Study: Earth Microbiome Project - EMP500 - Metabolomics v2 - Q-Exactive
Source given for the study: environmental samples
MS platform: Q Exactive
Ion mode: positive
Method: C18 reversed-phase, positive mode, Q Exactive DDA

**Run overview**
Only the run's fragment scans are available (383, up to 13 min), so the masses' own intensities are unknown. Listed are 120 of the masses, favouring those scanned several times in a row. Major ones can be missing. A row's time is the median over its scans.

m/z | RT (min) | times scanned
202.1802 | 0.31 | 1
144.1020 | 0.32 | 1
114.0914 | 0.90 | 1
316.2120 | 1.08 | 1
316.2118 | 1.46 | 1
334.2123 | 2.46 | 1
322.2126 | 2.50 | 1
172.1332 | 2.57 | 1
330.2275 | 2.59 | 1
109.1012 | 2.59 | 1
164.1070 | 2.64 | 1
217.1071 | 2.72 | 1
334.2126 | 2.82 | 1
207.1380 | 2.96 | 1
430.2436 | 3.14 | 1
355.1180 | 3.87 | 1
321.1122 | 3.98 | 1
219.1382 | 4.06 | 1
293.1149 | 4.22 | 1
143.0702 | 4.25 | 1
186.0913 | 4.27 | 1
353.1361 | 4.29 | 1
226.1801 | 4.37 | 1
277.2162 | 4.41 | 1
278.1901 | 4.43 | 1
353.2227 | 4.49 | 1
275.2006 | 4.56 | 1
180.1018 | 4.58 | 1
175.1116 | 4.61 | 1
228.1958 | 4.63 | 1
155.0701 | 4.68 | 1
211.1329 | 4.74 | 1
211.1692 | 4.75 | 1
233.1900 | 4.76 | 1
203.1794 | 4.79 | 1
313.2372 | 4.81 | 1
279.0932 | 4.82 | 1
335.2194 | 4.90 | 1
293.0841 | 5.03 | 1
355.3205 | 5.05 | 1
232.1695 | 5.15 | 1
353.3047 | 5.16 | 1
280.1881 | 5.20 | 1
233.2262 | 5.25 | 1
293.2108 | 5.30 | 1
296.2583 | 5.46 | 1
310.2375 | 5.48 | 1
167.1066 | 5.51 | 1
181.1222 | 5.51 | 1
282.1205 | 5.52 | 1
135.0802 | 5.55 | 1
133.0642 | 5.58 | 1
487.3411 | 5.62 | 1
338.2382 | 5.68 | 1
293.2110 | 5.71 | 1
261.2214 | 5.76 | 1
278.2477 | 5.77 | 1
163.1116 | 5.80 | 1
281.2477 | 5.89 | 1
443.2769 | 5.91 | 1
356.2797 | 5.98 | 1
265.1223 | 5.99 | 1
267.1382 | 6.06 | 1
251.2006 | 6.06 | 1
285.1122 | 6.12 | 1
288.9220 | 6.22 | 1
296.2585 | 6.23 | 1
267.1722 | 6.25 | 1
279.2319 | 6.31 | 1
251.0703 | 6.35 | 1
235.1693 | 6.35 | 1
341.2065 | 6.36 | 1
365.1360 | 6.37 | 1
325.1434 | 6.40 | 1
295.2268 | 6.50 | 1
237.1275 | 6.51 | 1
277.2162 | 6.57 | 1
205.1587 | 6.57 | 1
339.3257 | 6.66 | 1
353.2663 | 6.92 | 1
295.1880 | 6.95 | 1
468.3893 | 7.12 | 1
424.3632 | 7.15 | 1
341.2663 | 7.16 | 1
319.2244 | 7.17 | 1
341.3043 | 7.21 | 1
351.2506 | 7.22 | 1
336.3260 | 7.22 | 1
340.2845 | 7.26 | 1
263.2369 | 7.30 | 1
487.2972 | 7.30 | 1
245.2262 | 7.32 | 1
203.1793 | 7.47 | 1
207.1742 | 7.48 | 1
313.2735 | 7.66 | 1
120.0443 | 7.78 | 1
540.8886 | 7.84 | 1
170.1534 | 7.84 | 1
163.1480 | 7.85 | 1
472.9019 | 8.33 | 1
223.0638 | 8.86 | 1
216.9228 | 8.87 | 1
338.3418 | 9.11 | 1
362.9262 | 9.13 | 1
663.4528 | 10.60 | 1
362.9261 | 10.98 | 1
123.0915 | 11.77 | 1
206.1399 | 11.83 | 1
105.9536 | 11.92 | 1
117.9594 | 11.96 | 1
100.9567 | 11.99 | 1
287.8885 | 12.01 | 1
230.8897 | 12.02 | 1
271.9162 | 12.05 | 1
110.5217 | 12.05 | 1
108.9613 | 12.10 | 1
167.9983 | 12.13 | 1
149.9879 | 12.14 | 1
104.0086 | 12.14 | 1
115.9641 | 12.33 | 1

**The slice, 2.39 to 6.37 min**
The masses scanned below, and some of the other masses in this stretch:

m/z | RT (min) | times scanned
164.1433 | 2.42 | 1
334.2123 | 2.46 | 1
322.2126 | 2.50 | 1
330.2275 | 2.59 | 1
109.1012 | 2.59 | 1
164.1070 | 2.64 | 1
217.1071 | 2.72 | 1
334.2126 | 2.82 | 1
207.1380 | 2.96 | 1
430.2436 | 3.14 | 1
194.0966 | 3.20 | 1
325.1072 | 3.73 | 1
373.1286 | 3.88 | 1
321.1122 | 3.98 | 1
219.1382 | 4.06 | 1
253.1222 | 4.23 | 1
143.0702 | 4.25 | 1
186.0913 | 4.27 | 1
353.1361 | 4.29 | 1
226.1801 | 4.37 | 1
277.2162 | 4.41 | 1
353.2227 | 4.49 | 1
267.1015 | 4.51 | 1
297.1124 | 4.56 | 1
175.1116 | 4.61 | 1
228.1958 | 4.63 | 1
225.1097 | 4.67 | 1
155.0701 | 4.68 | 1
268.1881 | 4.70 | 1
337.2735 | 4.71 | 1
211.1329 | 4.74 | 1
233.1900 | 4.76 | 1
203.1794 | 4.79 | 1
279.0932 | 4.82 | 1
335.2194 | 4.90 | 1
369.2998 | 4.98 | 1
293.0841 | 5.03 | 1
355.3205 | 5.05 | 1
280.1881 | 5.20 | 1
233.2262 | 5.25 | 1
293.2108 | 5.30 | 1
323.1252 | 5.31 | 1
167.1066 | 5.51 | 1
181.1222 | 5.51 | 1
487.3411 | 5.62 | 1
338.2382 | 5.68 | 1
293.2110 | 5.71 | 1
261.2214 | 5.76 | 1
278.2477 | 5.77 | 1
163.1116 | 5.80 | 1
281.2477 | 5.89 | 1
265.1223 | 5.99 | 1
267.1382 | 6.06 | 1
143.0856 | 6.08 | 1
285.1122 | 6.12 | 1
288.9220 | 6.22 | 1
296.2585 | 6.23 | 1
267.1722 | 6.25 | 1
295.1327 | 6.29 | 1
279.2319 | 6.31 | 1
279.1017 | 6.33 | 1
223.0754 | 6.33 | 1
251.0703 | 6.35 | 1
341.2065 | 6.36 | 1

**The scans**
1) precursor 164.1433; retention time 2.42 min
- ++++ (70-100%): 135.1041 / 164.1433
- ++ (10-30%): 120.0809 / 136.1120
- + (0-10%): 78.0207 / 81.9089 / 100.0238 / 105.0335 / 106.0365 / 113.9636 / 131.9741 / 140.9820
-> C11H18N+; most likely C11H17N as [M+H]+. No structure assigned. Class: Benzene and substituted derivatives.
Structure candidates for C11H17N [M+H]+, most likely first:
  N,N-diethyl-3-methylaniline, CCN(CC)c1cccc(C)c1 (0.48)
  N,N-diethyl-4-methylaniline, CCN(CC)c1ccc(C)cc1 (0.04)
  none of these (0.48)
Peaks:
  164.1433 precursor
  136.1120 C9H14N+ (loss of C2H4)
  135.1041 C9H13N+•
  120.0809 C8H10N+ (loss of C3H8)

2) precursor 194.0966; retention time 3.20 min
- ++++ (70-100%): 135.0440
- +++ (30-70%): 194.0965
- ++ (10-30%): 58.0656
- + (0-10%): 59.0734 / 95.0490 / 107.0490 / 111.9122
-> By mass alone: 58.0656 C3H8N+.

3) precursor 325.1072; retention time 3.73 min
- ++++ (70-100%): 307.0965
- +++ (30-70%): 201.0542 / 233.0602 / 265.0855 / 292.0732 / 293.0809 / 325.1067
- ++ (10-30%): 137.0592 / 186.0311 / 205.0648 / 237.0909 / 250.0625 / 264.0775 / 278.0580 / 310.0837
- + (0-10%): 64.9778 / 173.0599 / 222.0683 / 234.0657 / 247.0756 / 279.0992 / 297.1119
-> The ion is C19H17O5+.
Peaks:
  325.1067 precursor
  310.0837 C18H14O5+•
  307.0965 C19H15O4+ (loss of H2O)
  297.1119 C18H17O4+ (loss of CO)
  293.0809 C18H13O4+ (loss of CH4O)
  292.0732 C18H12O4+•
  278.0580 C17H10O4+•
  265.0855 C17H13O3+ (loss of C2H4O2)
  264.0775 C17H12O3+•
  250.0625 C16H10O3+•
  247.0756 C17H11O2+ (loss of C2H6O3)
  237.0909 C16H13O2+ (loss of C3H4O3)
  233.0602 C16H9O2+ (loss of C3H8O3)
  205.0648 C15H9O+
  201.0542 C12H9O3+
  186.0311 C11H6O3+•
  173.0599 C11H9O2+
  137.0592 C8H9O2+

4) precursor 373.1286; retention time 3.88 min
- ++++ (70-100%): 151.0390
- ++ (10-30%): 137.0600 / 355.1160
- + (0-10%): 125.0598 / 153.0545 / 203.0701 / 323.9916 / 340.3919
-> C20H21O7+; most likely C20H20O7 as [M+H]+. No structure assigned.
Peaks:
  203.0701 C12H11O3+
  151.0390 C8H7O3+
  137.0600 C8H9O2+
  125.0598 C7H9O2+

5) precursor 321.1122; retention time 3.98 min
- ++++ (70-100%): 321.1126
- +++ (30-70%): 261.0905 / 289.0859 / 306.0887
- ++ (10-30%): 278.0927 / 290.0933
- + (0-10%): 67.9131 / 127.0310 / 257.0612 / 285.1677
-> The ion is C20H17O4+.
Peaks:
  321.1126 precursor
  306.0887 C19H14O4+•
  290.0933 C19H14O3+•
  289.0859 C19H13O3+ (loss of CH4O)
  261.0905 C18H13O2+ (loss of C2H4O2)

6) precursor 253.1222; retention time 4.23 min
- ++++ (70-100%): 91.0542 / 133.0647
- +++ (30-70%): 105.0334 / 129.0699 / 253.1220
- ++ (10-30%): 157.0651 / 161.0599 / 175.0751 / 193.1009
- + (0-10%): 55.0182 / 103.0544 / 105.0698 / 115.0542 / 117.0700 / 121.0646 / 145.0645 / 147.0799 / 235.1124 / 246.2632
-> C17H17O2+; most likely C17H16O2 as [M+H]+. No structure assigned.
Peaks:
  253.1220 precursor
  235.1124 C17H15O+ (loss of H2O)
  193.1009 C15H13+ (loss of C2H4O2)
  175.0751 C11H11O2+ (loss of C6H6)
  161.0599 C10H9O2+ (loss of C7H8)
  157.0651 C11H9O+ (loss of C6H8O)
  133.0647 C9H9O+
  129.0699 C10H9+
  121.0646 C8H9O+
  115.0542 C9H7+
  105.0698 C8H9+
  105.0334 C7H5O+
  91.0542 C7H7+
  55.0182 C3H3O+

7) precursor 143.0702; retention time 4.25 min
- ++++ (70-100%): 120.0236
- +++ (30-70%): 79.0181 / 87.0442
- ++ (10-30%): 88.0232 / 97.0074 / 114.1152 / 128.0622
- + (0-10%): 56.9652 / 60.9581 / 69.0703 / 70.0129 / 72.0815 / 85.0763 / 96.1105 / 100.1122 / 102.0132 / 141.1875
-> C7H11O3+; most likely C7H10O3 as [M+H]+. No structure assigned. Much of the strong signal is not assigned to this ion.

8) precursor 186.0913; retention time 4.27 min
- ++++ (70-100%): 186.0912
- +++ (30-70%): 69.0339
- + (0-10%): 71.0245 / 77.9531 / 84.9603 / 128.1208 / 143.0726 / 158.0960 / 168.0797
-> C12H12NO+; most likely C12H11NO as [M+H]+. No structure assigned.
Structure candidates for C12H11NO [M+H]+, most likely first:
  3-(1H-indol-3-yl)but-2-enal, CC(=CC=O)c1c[nH]c2ccccc12 (0.11)
  none of these (0.89)
Peaks:
  186.0912 precursor
  158.0960 C11H12N+ (loss of CO)
  143.0726 C10H9N+•
  69.0339 C4H5O+

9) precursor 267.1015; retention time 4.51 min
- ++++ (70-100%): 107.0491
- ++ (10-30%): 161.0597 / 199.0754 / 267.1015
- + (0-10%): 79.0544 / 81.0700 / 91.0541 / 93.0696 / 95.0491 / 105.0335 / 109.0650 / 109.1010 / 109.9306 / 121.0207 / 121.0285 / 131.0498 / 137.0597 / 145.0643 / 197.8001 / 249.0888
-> The ion is C17H15O3+.
Peaks:
  267.1015 precursor
  199.0754 C13H11O2+ (loss of C4H4O)
  161.0597 C10H9O2+
  137.0597 C8H9O2+
  121.0285 C7H5O2+
  109.0650 C7H9O+
  107.0491 C7H7O+
  81.0700 C6H9+

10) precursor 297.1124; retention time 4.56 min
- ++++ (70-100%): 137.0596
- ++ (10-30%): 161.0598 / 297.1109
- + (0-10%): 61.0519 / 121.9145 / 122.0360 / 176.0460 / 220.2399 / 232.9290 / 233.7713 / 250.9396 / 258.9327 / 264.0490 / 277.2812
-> C18H17O4+; most likely C18H16O4 as [M+H]+. No structure assigned.
Structure candidates for C18H16O4 [M+H]+, most likely first:
  2-[2-(4-hydroxy-3-methoxyphenyl)ethyl]chromen-4-one, COc1cc(CCc2cc(=O)c3ccccc3o2)ccc1O (0.23)
  2-[2-(2-hydroxy-4-methoxyphenyl)ethyl]chromen-4-one, COc1ccc(CCc2cc(=O)c3ccccc3o2)c(O)c1 (0.09)
  none of these (0.68)
Peaks:
  297.1109 precursor
  161.0598 C10H9O2+
  137.0596 C8H9O2+

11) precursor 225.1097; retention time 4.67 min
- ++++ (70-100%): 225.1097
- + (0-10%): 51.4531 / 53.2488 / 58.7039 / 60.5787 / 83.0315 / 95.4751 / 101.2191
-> The ion is C10H18NaO4+. This ion alone may not settle the call.

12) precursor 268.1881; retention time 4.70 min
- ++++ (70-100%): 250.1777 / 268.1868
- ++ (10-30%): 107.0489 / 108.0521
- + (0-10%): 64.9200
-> Ion formula probably C13H27NNaO3+.
Peaks:
  268.1868 precursor
  250.1777 C13H25NNaO2+ (loss of H2O)
  107.0489 C7H7O+

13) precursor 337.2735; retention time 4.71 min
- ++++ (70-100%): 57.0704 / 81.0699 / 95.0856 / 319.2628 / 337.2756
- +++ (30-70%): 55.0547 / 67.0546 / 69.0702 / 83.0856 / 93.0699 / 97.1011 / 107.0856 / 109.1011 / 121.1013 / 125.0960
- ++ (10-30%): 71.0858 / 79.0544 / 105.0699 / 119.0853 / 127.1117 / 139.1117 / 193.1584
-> Level 3: related to the [M+H-2H2O]+ ion of 8-hydroxy-8-(3-octyloxiran-2-yl)octanoic acid, CCCCCCCCC1OC1C(O)CCCCCCC(=O)O, with +C3H6O (+58.0419 Da). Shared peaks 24, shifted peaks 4. Ion formula C21H37O3+. Treat the relationship as a lead only.
Peaks:
  337.2756 precursor
  319.2628 C21H35O2+ (loss of H2O)
  193.1584 C13H21O+
  139.1117 C9H15O+
  127.1117 C8H15O+
  125.0960 C8H13O+
  121.1013 C9H13+
  119.0853 C9H11+
  109.1011 C8H13+
  107.0856 C8H11+
  105.0699 C8H9+
  97.1011 C7H13+
  95.0856 C7H11+
  93.0699 C7H9+
  83.0856 C6H11+
  81.0699 C6H9+
  79.0544 C6H7+
  71.0858 C5H11+
  69.0702 C5H9+
  67.0546 C5H7+
  57.0704 C4H9+
  55.0547 C4H7+

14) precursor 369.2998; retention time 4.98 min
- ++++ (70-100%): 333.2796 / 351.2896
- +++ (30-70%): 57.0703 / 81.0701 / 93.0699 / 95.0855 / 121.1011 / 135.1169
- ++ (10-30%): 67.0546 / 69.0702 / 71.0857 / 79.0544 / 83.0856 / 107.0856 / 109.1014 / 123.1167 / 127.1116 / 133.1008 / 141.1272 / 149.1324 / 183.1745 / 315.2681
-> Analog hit: FA 20:3;O2 | [M+H]+ | delta +30.0470 | +C2H6. 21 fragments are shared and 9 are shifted. Likely C22H40O4, observed as [M+H]+. The link is tentative.
Peaks:
  333.2796 C22H37O2+ (loss of 2 H2O)
  149.1324 C11H17+
  141.1272 C9H17O+
  135.1169 C10H15+
  133.1008 C10H13+
  127.1116 C8H15O+
  123.1167 C9H15+
  121.1011 C9H13+
  109.1014 C8H13+
  107.0856 C8H11+
  95.0855 C7H11+
  93.0699 C7H9+
  83.0856 C6H11+
  81.0701 C6H9+
  79.0544 C6H7+
  71.0857 C5H11+
  69.0702 C5H9+
  67.0546 C5H7+
  57.0703 C4H9+

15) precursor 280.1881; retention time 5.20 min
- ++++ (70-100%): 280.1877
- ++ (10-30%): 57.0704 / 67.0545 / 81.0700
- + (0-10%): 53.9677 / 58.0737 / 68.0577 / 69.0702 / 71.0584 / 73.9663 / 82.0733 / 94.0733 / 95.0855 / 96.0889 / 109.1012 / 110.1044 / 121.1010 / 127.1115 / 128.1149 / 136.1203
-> C14H27NNaO3+; most likely C14H27NO3 as [M+Na]+. No structure assigned. This ion alone may not settle the call.
Peaks:
  280.1877 precursor
  127.1115 C8H15O+
  121.1010 C9H13+
  109.1012 C8H13+
  95.0855 C7H11+
  81.0700 C6H9+
  69.0702 C5H9+
  67.0545 C5H7+
  57.0704 C4H9+

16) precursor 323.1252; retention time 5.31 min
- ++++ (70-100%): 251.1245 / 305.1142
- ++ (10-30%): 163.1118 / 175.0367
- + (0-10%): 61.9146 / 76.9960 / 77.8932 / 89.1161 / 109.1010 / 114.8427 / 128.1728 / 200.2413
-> Ion formula probably C18H20NaO4+.
Peaks:
  305.1142 C18H18NaO3+ (loss of H2O)
  175.0367 C8H8NaO3+
  163.1118 C11H15O+
  109.1010 C8H13+

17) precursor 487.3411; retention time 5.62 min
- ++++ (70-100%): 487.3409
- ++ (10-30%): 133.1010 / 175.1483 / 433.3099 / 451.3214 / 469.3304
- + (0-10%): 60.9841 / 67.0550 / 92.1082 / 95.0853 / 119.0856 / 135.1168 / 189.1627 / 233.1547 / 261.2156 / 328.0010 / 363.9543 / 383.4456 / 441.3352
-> The ion is C30H47O5+.
Peaks:
  487.3409 precursor
  469.3304 C30H45O4+ (loss of H2O)
  451.3214 C30H43O3+ (loss of 2 H2O)
  441.3352 C29H45O3+ (loss of CH2O2)
  433.3099 C30H41O2+ (loss of 3 H2O)
  175.1483 C13H19+
  135.1168 C10H15+
  133.1010 C10H13+
  119.0856 C9H11+
  95.0853 C7H11+
  67.0550 C5H7+

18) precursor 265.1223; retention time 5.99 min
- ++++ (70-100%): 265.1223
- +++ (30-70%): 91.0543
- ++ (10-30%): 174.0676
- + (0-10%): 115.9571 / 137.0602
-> C18H17O2+; most likely C18H16O2 as [M+H]+. No structure assigned.
Peaks:
  265.1223 precursor
  174.0676 C11H10O2+•
  91.0543 C7H7+

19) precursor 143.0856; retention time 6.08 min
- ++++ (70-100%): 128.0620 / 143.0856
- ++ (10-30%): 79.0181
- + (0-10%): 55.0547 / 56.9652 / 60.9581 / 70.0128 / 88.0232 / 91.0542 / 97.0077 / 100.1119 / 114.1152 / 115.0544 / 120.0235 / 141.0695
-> The ion is C11H11+.
Peaks:
  143.0856 precursor
  128.0620 C10H8+•
  115.0544 C9H7+ (loss of C2H4)

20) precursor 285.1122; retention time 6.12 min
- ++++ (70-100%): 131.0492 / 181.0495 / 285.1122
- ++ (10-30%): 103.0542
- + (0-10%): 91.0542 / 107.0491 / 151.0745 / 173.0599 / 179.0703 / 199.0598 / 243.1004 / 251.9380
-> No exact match. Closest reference: Pinocembrin, O=C1CC(c2ccccc2)Oc2cc(O)cc(O)c21 ([M+H]+ 257.0808), shifted by +28.0313 (+C2H4). (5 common, 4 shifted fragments) That gives C17H16O4 ([M+H]+).
Peaks:
  285.1122 precursor
  181.0495 C9H9O4+
  179.0703 C10H11O3+
  173.0599 C11H9O2+
  151.0745 C9H11O2+
  131.0492 C9H7O+
  107.0491 C7H7O+
  103.0542 C8H7+
  91.0542 C7H7+

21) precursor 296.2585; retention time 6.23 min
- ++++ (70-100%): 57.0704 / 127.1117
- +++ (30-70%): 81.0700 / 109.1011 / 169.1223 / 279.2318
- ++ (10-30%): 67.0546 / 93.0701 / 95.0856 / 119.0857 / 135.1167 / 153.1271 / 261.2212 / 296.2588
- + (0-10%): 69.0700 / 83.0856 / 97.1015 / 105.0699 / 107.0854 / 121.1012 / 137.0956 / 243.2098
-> The ion is C18H34NO2+.
Peaks:
  296.2588 precursor
  279.2318 C18H31O2+ (loss of NH3)
  261.2212 C18H29O+ (loss of H2O + NH3)
  243.2098 C18H27+ (loss of 2 H2O + NH3)
  169.1223 C10H17O2+
  153.1271 C10H17O+
  137.0956 C9H13O+
  135.1167 C10H15+
  127.1117 C8H15O+
  121.1012 C9H13+
  119.0857 C9H11+
  109.1011 C8H13+
  107.0854 C8H11+
  105.0699 C8H9+
  97.1015 C7H13+
  95.0856 C7H11+
  93.0701 C7H9+
  83.0856 C6H11+
  81.0700 C6H9+
  69.0700 C5H9+
  67.0546 C5H7+
  57.0704 C4H9+

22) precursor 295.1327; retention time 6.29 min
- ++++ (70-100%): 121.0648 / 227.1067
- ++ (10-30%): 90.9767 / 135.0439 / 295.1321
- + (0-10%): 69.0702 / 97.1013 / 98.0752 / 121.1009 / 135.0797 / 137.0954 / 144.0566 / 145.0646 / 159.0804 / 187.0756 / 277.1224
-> The ion is C19H19O3+.
Peaks:
  295.1321 precursor
  277.1224 C19H17O2+ (loss of H2O)
  227.1067 C15H15O2+ (loss of C4H4O)
  187.0756 C12H11O2+
  135.0439 C8H7O2+
  121.0648 C8H9O+

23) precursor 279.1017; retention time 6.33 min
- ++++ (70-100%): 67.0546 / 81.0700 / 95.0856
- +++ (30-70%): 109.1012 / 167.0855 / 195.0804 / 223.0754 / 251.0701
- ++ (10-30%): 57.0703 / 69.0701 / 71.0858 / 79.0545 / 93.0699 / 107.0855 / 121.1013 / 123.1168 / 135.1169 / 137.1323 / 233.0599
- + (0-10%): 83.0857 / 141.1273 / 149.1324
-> Ion formula probably C18H15O3+.
Peaks:
  251.0701 C16H11O3+ (loss of C2H4)
  233.0599 C16H9O2+ (loss of C2H6O)
  223.0754 C15H11O2+ (loss of C3H4O)
  195.0804 C14H11O+ (loss of C4H4O2)
  167.0855 C13H11+
  93.0699 C7H9+
  81.0700 C6H9+
  79.0545 C6H7+
  67.0546 C5H7+

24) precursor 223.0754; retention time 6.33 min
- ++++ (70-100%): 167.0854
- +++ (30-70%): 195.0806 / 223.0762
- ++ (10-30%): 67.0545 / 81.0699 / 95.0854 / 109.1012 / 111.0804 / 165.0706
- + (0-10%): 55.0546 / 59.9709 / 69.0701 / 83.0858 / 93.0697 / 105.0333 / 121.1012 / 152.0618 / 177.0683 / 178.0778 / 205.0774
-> The ion is C15H11O2+.
Peaks:
  223.0762 precursor
  195.0806 C14H11O+ (loss of CO)
  167.0854 C13H11+ (loss of C2O2)
  165.0706 C13H9+ (loss of C2H2O2)
  105.0333 C7H5O+

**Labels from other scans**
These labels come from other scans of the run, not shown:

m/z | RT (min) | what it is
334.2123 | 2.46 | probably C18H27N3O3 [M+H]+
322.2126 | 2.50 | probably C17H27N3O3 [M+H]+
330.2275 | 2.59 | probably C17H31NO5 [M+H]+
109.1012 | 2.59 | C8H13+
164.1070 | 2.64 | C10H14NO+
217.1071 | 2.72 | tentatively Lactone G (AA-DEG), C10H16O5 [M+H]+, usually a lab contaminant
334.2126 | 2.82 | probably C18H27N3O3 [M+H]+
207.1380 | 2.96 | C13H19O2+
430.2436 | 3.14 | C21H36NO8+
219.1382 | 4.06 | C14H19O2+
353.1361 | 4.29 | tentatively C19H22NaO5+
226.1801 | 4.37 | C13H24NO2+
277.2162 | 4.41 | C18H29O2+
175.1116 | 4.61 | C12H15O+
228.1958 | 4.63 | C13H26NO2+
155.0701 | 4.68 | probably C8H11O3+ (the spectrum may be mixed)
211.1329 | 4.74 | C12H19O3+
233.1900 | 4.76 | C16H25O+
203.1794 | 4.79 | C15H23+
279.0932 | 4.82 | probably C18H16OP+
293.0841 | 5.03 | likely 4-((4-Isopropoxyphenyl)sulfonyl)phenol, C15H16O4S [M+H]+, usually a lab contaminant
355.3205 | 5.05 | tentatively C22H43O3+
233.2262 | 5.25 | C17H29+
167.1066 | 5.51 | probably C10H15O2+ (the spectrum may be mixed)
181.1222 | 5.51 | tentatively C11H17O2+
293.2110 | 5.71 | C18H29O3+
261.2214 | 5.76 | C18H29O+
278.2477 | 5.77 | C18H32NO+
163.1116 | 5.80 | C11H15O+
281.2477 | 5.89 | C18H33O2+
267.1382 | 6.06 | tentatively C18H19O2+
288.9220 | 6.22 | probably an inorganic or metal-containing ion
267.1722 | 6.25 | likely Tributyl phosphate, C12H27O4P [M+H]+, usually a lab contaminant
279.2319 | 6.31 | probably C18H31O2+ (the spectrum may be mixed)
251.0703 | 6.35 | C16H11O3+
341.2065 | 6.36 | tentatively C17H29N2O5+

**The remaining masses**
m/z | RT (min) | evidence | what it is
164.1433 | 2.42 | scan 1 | probably C11H17N [M+H]+
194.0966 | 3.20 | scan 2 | unassigned
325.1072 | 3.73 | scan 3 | C19H17O5+
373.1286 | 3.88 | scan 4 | probably C20H20O7 [M+H]+
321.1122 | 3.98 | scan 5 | C20H17O4+
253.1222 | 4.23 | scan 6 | probably C17H16O2 [M+H]+
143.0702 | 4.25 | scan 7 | probably C7H10O3 [M+H]+ (the spectrum may be mixed)
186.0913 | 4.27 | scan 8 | probably C12H11NO [M+H]+
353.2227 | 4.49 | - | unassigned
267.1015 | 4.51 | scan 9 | C17H15O3+
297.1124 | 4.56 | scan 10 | probably C18H16O4 [M+H]+
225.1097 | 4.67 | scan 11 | probably C10H18NaO4+
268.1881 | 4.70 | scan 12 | tentatively C13H27NNaO3+
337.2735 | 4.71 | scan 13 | C21H37O3+
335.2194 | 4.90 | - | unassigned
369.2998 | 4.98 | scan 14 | probably C22H40O4 [M+H]+
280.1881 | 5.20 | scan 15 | probably C14H27NO3 [M+Na]+
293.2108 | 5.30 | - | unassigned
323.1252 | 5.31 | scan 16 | tentatively C18H20NaO4+
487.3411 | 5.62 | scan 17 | C30H47O5+
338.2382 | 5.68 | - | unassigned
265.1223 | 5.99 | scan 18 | probably C18H16O2 [M+H]+
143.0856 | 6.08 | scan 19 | C11H11+
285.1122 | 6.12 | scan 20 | probably C17H16O4 [M+H]+
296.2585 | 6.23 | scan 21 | C18H34NO2+
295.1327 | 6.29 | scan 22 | C19H19O3+
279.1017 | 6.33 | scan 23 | tentatively C18H15O3+
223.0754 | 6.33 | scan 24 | C15H11O2+